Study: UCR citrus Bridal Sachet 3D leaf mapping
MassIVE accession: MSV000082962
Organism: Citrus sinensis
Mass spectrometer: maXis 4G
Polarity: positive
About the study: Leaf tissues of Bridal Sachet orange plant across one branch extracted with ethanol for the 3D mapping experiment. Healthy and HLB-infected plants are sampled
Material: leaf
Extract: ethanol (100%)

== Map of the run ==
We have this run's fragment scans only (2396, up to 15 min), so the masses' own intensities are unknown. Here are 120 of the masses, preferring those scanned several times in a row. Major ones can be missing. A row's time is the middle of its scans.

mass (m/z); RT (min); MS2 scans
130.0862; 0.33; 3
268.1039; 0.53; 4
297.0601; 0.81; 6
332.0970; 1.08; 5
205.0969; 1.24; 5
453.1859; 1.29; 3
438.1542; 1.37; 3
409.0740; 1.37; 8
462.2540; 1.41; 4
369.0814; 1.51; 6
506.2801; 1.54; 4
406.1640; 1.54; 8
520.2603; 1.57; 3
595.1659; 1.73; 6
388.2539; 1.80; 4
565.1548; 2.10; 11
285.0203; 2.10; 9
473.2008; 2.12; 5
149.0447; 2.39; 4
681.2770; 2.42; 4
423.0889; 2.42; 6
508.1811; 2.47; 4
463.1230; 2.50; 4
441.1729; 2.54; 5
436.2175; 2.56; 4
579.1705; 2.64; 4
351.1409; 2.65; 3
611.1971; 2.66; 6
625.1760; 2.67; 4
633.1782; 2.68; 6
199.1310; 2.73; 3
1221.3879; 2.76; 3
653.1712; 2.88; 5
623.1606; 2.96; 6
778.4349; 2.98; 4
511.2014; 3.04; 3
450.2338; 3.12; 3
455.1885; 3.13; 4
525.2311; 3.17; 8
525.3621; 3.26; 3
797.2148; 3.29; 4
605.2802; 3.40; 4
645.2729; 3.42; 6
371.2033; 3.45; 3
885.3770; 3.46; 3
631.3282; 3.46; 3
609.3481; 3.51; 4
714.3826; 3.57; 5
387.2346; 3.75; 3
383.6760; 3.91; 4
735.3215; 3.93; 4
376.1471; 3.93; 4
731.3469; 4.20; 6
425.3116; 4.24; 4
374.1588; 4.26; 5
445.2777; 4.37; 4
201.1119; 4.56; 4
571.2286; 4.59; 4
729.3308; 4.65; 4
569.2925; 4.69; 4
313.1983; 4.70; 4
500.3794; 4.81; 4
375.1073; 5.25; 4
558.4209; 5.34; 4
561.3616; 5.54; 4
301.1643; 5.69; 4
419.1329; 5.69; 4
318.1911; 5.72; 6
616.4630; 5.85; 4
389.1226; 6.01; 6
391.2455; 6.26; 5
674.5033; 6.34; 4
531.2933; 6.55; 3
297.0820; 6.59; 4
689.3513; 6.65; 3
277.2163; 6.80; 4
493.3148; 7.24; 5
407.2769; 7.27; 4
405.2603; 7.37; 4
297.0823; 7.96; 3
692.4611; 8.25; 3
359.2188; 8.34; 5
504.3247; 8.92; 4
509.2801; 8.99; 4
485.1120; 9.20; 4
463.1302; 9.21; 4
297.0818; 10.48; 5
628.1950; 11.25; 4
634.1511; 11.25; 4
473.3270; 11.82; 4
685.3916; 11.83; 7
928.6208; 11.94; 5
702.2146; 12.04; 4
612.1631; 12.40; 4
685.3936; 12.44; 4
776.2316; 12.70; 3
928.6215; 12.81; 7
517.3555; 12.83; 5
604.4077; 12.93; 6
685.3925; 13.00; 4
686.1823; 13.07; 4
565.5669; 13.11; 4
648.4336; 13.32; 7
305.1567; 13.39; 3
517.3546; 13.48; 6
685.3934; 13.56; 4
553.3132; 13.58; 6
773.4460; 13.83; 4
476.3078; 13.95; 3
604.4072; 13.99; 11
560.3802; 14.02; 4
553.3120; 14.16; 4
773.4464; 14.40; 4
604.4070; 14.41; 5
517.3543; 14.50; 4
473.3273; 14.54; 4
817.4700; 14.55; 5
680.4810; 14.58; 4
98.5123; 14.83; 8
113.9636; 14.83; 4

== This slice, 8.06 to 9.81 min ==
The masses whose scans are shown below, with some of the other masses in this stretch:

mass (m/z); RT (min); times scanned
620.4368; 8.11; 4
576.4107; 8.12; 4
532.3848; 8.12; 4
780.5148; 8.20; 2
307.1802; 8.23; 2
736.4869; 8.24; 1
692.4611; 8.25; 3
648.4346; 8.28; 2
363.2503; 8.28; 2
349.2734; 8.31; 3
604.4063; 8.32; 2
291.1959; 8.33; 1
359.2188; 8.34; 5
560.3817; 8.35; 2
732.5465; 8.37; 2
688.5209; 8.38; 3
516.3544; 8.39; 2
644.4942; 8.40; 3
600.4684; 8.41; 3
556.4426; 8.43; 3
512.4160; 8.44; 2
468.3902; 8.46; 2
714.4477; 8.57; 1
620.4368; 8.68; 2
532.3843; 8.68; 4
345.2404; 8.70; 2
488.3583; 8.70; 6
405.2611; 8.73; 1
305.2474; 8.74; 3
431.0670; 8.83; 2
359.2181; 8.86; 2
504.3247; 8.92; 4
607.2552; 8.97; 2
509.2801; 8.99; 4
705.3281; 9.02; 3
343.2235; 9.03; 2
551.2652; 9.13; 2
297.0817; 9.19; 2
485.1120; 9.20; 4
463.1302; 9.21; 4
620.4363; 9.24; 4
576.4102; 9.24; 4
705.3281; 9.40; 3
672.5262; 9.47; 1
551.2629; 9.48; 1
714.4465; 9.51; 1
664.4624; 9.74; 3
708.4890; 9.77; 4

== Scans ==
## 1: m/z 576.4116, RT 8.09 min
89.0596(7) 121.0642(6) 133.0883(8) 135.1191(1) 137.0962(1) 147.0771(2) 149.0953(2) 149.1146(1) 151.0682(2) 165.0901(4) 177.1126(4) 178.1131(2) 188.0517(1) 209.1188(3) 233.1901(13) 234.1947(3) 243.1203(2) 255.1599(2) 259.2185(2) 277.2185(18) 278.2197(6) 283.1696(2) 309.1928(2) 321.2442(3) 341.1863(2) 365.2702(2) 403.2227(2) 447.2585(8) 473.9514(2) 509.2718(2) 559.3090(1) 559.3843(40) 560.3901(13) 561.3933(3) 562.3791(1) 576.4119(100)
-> Ion formula C30H58NO9+; adduct and structure open. Likely class: Benzene and substituted derivatives.
Annotated peaks:
89.0596: C4H9O2+
121.0642: C8H9O+
149.0953: C10H13O+
165.0901: C10H13O2+
177.1126: C8H17O4+
233.1901: C16H25O+
243.1203: C12H19O5+
255.1599: C14H23O4+
283.1696: C19H23O2+
447.2585: C22H39O9+
559.3843: C30H55O9+
576.4119: C30H58NO9+ (precursor)

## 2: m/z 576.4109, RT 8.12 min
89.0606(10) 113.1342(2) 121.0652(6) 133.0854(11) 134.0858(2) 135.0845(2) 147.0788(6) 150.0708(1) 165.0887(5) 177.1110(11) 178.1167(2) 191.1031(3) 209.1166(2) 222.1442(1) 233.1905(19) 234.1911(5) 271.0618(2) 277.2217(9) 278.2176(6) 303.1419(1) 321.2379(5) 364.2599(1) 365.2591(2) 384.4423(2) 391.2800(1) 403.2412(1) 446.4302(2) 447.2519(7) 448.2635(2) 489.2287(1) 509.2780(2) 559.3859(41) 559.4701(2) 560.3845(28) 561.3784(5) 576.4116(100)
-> Ion formula C30H58NO9+; adduct and structure open. Likely class: Benzene and substituted derivatives.
Annotated peaks:
89.0606: C4H9O2+
121.0652: C8H9O+
133.0854: C6H13O3+
147.0788: C10H11O+
177.1110: C8H17O4+
209.1166: C12H17O3+
233.1905: C16H25O+
559.3859: C30H55O9+
576.4116: C30H58NO9+ (precursor)

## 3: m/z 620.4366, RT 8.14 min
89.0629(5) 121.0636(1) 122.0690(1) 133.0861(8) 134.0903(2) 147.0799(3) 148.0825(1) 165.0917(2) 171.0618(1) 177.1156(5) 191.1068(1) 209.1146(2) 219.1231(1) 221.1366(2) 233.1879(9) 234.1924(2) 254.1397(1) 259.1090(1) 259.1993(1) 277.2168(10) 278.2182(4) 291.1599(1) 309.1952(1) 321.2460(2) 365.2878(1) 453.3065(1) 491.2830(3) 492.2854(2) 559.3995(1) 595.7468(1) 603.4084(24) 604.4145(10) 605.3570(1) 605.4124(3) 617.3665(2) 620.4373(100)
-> Ion formula C32H62NO10+; adduct and structure open. Likely class: Benzene and substituted derivatives.
Annotated peaks:
121.0636: C8H9O+
133.0861: C6H13O3+
147.0799: C10H11O+
165.0917: C10H13O2+
191.1068: C12H15O2+
209.1146: C12H17O3+
219.1231: C10H19O5+
221.1366: C10H21O5+
233.1879: C16H25O+
259.1090: C19H15O+
277.2168: C18H29O2+
453.3065: C22H45O9+
491.2830: C24H43O10+
603.4084: C32H59O10+
620.4373: C32H62NO10+ (precursor)

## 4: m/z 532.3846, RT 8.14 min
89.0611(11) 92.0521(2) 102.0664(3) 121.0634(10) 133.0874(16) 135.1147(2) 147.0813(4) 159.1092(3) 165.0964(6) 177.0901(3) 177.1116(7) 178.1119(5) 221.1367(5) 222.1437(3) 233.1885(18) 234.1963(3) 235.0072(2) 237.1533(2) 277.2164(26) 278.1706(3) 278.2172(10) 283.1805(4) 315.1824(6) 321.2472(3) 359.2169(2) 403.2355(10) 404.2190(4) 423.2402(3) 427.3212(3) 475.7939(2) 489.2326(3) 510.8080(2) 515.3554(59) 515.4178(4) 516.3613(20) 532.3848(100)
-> Ion formula C28H54NO8+; adduct and structure open. Likely class: Benzene and substituted derivatives.
Annotated peaks:
121.0634: C8H9O+
147.0813: C10H11O+
177.0901: C11H13O2+
233.1885: C16H25O+
277.2164: C18H29O2+
515.3554: C28H51O8+
532.3848: C28H54NO8+ (precursor)

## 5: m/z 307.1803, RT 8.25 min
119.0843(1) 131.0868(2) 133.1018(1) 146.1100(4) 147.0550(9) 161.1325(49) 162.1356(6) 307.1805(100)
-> C20H22N2O, seen as [M+H]+. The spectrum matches Fenazaquin, C(COc1ncnc2ccccc12)c1ccc(C(C)(C)C)cc1 (MSI level 2). Compound class: Diazanaphthalenes.
Annotated peaks:
119.0843: C9H11+
133.1018: C10H13+
147.0550: C8H7N2O+
161.1325: C12H17+
307.1805: C20H23N2O+ (precursor)

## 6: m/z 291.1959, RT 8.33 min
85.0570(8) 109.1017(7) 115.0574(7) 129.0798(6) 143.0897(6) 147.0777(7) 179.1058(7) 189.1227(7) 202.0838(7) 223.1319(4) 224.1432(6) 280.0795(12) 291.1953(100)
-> Tentative composition C18H27O3+. Possibly formed in the source.

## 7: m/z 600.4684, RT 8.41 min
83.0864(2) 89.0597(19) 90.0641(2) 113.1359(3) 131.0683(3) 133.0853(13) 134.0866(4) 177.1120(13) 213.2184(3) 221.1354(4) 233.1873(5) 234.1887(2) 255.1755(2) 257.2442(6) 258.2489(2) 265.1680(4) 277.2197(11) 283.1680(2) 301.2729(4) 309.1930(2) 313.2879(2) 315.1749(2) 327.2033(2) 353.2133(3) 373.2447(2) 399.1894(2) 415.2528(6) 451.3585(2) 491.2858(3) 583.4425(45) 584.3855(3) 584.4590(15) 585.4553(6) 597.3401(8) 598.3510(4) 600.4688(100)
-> [M+NH4]+ of C30H62O10: Polidocanol, CCCCCCCCCCCCOCCOCCOCCOCCOCCOCCOCCOCCOCCO, or an isomer much like it.
Annotated peaks:
89.0597: C4H9O2+
131.0683: C6H11O3+
133.0853: C6H13O3+
177.1120: C8H17O4+
213.2184: C14H29O+
221.1354: C10H21O5+
233.1873: C16H25O+
257.2442: C16H33O2+
283.1680: C19H23O2+
301.2729: C18H37O3+
313.2879: C23H37+
415.2528: C18H39O10+
451.3585: C24H51O7+
583.4425: C30H63O10+
600.4688: C30H66NO10+ (precursor)

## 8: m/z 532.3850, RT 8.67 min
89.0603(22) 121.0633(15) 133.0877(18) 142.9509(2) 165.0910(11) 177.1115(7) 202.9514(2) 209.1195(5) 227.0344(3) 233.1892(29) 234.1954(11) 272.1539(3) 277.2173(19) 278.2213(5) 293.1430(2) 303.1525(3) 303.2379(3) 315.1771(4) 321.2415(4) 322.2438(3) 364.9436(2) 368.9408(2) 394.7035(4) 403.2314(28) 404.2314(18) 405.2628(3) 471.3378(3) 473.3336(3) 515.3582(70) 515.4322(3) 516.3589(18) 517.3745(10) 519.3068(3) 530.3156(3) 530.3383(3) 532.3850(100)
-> Ion formula C28H54NO8+; adduct and structure open. Likely class: Benzene and substituted derivatives.
Annotated peaks:
121.0633: C8H9O+
165.0910: C10H13O2+
233.1892: C16H25O+
277.2173: C18H29O2+
315.1771: C16H27O6+
403.2314: C20H35O8+
515.3582: C28H51O8+
532.3850: C28H54NO8+ (precursor)

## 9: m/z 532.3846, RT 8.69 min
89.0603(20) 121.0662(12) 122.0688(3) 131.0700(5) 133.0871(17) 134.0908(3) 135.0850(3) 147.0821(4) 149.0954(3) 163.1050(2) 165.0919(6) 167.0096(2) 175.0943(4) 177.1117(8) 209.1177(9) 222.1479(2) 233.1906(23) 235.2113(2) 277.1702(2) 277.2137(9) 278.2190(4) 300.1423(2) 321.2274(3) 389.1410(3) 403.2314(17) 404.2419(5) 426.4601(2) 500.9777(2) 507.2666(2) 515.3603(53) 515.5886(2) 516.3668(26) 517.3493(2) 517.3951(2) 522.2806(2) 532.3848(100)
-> Ion formula C28H54NO8+; adduct and structure open. Likely class: Benzene and substituted derivatives.
Annotated peaks:
131.0700: C6H11O3+
149.0954: C10H13O+
165.0919: C10H13O2+
175.0943: C8H15O4+
209.1177: C12H17O3+
233.1906: C16H25O+
277.2137: C18H29O2+
321.2274: C16H33O6+
403.2314: C20H35O8+
515.3603: C28H51O8+
532.3848: C28H54NO8+ (precursor)

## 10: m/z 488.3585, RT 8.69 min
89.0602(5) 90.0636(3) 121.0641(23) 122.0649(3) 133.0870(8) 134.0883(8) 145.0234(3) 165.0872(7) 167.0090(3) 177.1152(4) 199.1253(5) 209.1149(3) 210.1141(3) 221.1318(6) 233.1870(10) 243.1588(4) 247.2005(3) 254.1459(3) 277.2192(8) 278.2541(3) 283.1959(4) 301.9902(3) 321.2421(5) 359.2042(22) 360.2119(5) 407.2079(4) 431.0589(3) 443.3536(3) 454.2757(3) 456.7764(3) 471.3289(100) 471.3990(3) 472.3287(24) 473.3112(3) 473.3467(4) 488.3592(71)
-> Ion formula C26H50NO7+; adduct and structure open. Likely class: Benzene and substituted derivatives.
Annotated peaks:
121.0641: C8H9O+
221.1318: C17H17+
233.1870: C16H25O+
243.1588: C13H23O4+
359.2042: C18H31O7+
471.3289: C26H47O7+
472.3287: C25H46NO7+
488.3592: C26H50NO7+ (precursor)

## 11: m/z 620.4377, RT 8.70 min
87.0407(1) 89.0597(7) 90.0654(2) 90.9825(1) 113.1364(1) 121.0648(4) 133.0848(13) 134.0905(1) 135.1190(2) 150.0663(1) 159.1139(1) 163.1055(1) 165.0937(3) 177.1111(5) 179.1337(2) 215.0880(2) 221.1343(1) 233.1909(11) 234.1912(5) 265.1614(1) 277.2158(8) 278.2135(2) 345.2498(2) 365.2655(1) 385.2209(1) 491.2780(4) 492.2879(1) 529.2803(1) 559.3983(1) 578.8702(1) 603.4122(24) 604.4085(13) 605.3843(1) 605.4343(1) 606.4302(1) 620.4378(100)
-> Ion formula C32H62NO10+; adduct and structure open. Likely class: Benzene and substituted derivatives.
Annotated peaks:
89.0597: C4H9O2+
121.0648: C8H9O+
133.0848: C6H13O3+
177.1111: C8H17O4+
233.1909: C16H25O+
265.1614: C12H25O6+
277.2158: C18H29O2+
603.4122: C32H59O10+
604.4085: C31H58NO10+
620.4378: C32H62NO10+ (precursor)

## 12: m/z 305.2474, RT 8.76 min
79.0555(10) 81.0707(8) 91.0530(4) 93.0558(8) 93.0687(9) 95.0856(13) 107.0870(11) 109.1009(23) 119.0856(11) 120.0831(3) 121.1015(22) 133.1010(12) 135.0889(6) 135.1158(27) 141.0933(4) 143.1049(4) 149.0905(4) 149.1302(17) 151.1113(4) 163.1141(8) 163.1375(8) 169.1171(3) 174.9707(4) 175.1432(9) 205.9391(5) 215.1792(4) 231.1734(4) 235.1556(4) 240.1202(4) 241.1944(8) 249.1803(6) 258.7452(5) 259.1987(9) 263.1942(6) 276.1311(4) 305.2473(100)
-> Ion formula C20H33O2+; adduct and structure open.
Annotated peaks:
79.0555: C6H7+
81.0707: C6H9+
91.0530: C7H7+
93.0687: C7H9+
95.0856: C7H11+
109.1009: C8H13+
119.0856: C9H11+
121.1015: C9H13+
133.1010: C10H13+
135.1158: C10H15+
143.1049: C8H15O2+
151.1113: C10H15O+
215.1792: C16H23+
231.1734: C16H23O+
241.1944: C18H25+
305.2473: C20H33O2+ (precursor)

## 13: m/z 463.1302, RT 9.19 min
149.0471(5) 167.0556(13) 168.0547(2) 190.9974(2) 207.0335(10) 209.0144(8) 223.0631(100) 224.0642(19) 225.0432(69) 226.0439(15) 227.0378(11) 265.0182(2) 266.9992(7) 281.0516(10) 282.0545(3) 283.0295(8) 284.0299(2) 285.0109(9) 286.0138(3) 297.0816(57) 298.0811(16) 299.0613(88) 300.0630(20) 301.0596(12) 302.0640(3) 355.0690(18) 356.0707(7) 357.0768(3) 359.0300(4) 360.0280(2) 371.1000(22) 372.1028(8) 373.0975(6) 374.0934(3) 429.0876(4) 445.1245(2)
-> Reads as siloxane background ion.

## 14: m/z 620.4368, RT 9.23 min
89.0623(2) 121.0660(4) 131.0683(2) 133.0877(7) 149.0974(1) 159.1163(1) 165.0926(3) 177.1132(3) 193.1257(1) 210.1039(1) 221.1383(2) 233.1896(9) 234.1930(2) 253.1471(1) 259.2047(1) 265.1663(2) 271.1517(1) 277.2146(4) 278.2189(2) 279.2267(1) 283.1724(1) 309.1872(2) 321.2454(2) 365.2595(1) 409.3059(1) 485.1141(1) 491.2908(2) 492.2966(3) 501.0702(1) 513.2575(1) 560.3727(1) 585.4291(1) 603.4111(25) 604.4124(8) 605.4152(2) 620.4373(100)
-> Ion formula C32H62NO10+; adduct and structure open. Likely class: Benzene and substituted derivatives.
Annotated peaks:
131.0683: C6H11O3+
159.1163: C12H15+
177.1132: C8H17O4+
221.1383: C10H21O5+
233.1896: C16H25O+
259.2047: C18H27O+
277.2146: C18H29O2+
309.1872: C14H29O7+
603.4111: C32H59O10+
620.4373: C32H62NO10+ (precursor)

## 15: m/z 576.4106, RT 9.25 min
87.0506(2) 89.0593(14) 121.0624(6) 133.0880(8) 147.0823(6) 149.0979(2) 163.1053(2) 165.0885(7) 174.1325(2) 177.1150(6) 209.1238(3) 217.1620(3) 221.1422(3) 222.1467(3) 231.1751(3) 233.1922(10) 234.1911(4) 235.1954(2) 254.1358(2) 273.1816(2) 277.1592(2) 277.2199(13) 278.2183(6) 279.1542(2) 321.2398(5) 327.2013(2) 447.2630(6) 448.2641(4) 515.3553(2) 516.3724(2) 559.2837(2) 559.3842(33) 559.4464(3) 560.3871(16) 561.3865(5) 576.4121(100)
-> Ion formula C30H58NO9+; adduct and structure open. Likely class: Benzene and substituted derivatives.
Annotated peaks:
89.0593: C4H9O2+
222.1467: C13H20NO2+
231.1751: C16H23O+
254.1358: C13H20NO4+
273.1816: C18H25O2+
277.1592: C20H21O+
327.2013: C14H31O8+
515.3553: C28H51O8+
559.3842: C30H55O9+
576.4121: C30H58NO9+ (precursor)

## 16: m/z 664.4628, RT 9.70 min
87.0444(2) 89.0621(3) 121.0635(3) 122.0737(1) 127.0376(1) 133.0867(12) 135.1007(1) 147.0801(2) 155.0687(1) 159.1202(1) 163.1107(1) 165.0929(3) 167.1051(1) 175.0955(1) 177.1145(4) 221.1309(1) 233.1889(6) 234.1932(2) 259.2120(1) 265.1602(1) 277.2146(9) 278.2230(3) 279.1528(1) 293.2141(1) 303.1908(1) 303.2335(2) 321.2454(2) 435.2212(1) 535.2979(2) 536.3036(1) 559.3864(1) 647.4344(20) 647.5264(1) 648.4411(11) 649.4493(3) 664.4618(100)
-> Ion formula C34H66NO11+; adduct and structure open. Likely class: Benzene and substituted derivatives.
Annotated peaks:
87.0444: C4H7O2+
121.0635: C8H9O+
127.0376: C6H7O3+
133.0867: C6H13O3+
135.1007: C6H15O3+
147.0801: C10H11O+
155.0687: C8H11O3+
163.1107: C11H15O+
167.1051: C10H15O2+
175.0955: C8H15O4+
221.1309: C17H17+
233.1889: C16H25O+
265.1602: C19H21O+
277.2146: C18H29O2+
303.2335: C20H31O2+
435.2212: C20H35O10+
536.3036: C25H46NO11+
559.3864: C30H55O9+
647.4344: C34H63O11+
664.4618: C34H66NO11+ (precursor)

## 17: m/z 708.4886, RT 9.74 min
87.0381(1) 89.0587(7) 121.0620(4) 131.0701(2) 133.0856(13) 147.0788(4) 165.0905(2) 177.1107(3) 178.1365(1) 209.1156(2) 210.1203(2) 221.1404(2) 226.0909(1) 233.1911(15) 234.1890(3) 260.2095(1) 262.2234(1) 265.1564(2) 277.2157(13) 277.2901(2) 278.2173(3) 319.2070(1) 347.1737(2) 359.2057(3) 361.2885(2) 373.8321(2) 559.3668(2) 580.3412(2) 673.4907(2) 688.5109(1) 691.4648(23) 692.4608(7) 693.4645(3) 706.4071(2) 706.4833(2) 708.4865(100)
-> Ion formula C36H70NO12+; adduct and structure open.
Annotated peaks:
89.0587: C4H9O2+
131.0701: C6H11O3+
133.0856: C6H13O3+
147.0788: C10H11O+
165.0905: C10H13O2+
177.1107: C8H17O4+
209.1156: C12H17O3+
226.0909: C7H16NO7+
233.1911: C16H25O+
265.1564: C19H21O+
277.2157: C18H29O2+
277.2901: C20H37+
319.2070: C23H27O+
359.2057: C18H31O7+
361.2885: C27H37+
559.3668: C26H55O12+
691.4648: C36H67O12+
692.4608: C35H66NO12+

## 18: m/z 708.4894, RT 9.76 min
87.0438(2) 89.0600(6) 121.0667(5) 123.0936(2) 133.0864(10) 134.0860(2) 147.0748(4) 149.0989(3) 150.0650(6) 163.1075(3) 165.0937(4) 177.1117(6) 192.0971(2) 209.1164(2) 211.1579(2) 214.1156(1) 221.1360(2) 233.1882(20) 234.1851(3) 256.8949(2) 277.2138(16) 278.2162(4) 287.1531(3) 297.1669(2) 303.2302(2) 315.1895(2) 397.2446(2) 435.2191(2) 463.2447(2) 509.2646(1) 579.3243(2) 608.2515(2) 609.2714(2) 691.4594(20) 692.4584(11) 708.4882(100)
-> Ion formula C36H70NO12+; adduct and structure open.
Annotated peaks:
87.0438: C4H7O2+
89.0600: C4H9O2+
133.0864: C6H13O3+
177.1117: C8H17O4+
209.1164: C12H17O3+
221.1360: C10H21O5+
233.1882: C16H25O+
234.1851: C15H24NO+
277.2138: C18H29O2+
297.1669: C16H25O5+
303.2302: C20H31O2+
397.2446: C18H37O9+
435.2191: C20H35O10+
691.4594: C36H67O12+
692.4584: C35H66NO12+
708.4882: C36H70NO12+ (precursor)

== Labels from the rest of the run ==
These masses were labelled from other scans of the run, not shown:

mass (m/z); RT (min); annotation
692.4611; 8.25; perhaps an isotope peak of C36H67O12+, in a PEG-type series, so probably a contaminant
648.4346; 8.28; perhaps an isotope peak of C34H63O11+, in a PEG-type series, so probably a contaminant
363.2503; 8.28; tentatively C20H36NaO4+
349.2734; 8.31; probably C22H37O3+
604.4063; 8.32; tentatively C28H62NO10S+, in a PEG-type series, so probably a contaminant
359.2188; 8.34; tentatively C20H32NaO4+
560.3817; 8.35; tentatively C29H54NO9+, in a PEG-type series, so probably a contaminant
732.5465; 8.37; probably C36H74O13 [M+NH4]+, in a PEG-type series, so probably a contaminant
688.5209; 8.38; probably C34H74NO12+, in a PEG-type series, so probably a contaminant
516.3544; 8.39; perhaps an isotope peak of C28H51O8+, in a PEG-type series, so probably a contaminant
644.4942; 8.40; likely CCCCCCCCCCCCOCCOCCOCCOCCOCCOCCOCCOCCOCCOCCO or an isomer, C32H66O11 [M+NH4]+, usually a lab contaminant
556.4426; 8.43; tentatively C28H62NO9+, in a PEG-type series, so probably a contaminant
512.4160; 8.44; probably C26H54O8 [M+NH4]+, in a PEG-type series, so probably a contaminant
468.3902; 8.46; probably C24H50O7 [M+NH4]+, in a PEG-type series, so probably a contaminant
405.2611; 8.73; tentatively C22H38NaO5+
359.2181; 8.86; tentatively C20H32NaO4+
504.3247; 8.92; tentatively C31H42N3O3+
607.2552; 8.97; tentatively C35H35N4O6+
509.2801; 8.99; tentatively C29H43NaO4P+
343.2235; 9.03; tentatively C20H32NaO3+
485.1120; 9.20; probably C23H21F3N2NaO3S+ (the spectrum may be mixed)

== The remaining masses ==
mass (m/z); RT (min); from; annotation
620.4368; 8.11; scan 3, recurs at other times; C32H62NO10+ (perhaps background, or a peak's tail)
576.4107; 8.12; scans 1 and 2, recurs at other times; C30H58NO9+ (perhaps background, or a peak's tail)
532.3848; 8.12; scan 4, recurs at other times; C28H54NO8+ (perhaps background, or a peak's tail)
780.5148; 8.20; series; likely a PEG-type polymer or detergent, one of a series 44.026 Da apart in neutral mass
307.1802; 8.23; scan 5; putatively Fenazaquin, C20H22N2O [M+H]+
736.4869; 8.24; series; likely a PEG-type polymer or detergent, one of a series 44.026 Da apart in neutral mass
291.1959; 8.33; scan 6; tentatively C18H27O3+
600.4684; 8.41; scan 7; Polidocanol or an isomer, C30H62O10 [M+NH4]+, usually a lab contaminant
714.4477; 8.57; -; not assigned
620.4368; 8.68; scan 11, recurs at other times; C32H62NO10+ (perhaps background, or a peak's tail)
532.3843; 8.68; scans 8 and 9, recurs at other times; C28H54NO8+ (perhaps background, or a peak's tail)
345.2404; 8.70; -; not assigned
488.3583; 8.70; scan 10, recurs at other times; C26H50NO7+ (perhaps background, or a peak's tail)
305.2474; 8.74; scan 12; C20H33O2+
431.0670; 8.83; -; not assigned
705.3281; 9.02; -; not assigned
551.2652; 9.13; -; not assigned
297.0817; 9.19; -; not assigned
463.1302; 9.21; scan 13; probably a siloxane background ion
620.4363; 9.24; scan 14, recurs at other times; C32H62NO10+ (perhaps background, or a peak's tail)
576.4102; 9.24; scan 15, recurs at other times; C30H58NO9+ (perhaps background, or a peak's tail)
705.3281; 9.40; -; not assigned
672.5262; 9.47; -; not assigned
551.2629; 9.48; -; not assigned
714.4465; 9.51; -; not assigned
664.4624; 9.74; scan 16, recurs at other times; C34H66NO11+ (perhaps background, or a peak's tail)
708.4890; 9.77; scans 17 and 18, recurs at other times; C36H70NO12+ (perhaps background, or a peak's tail)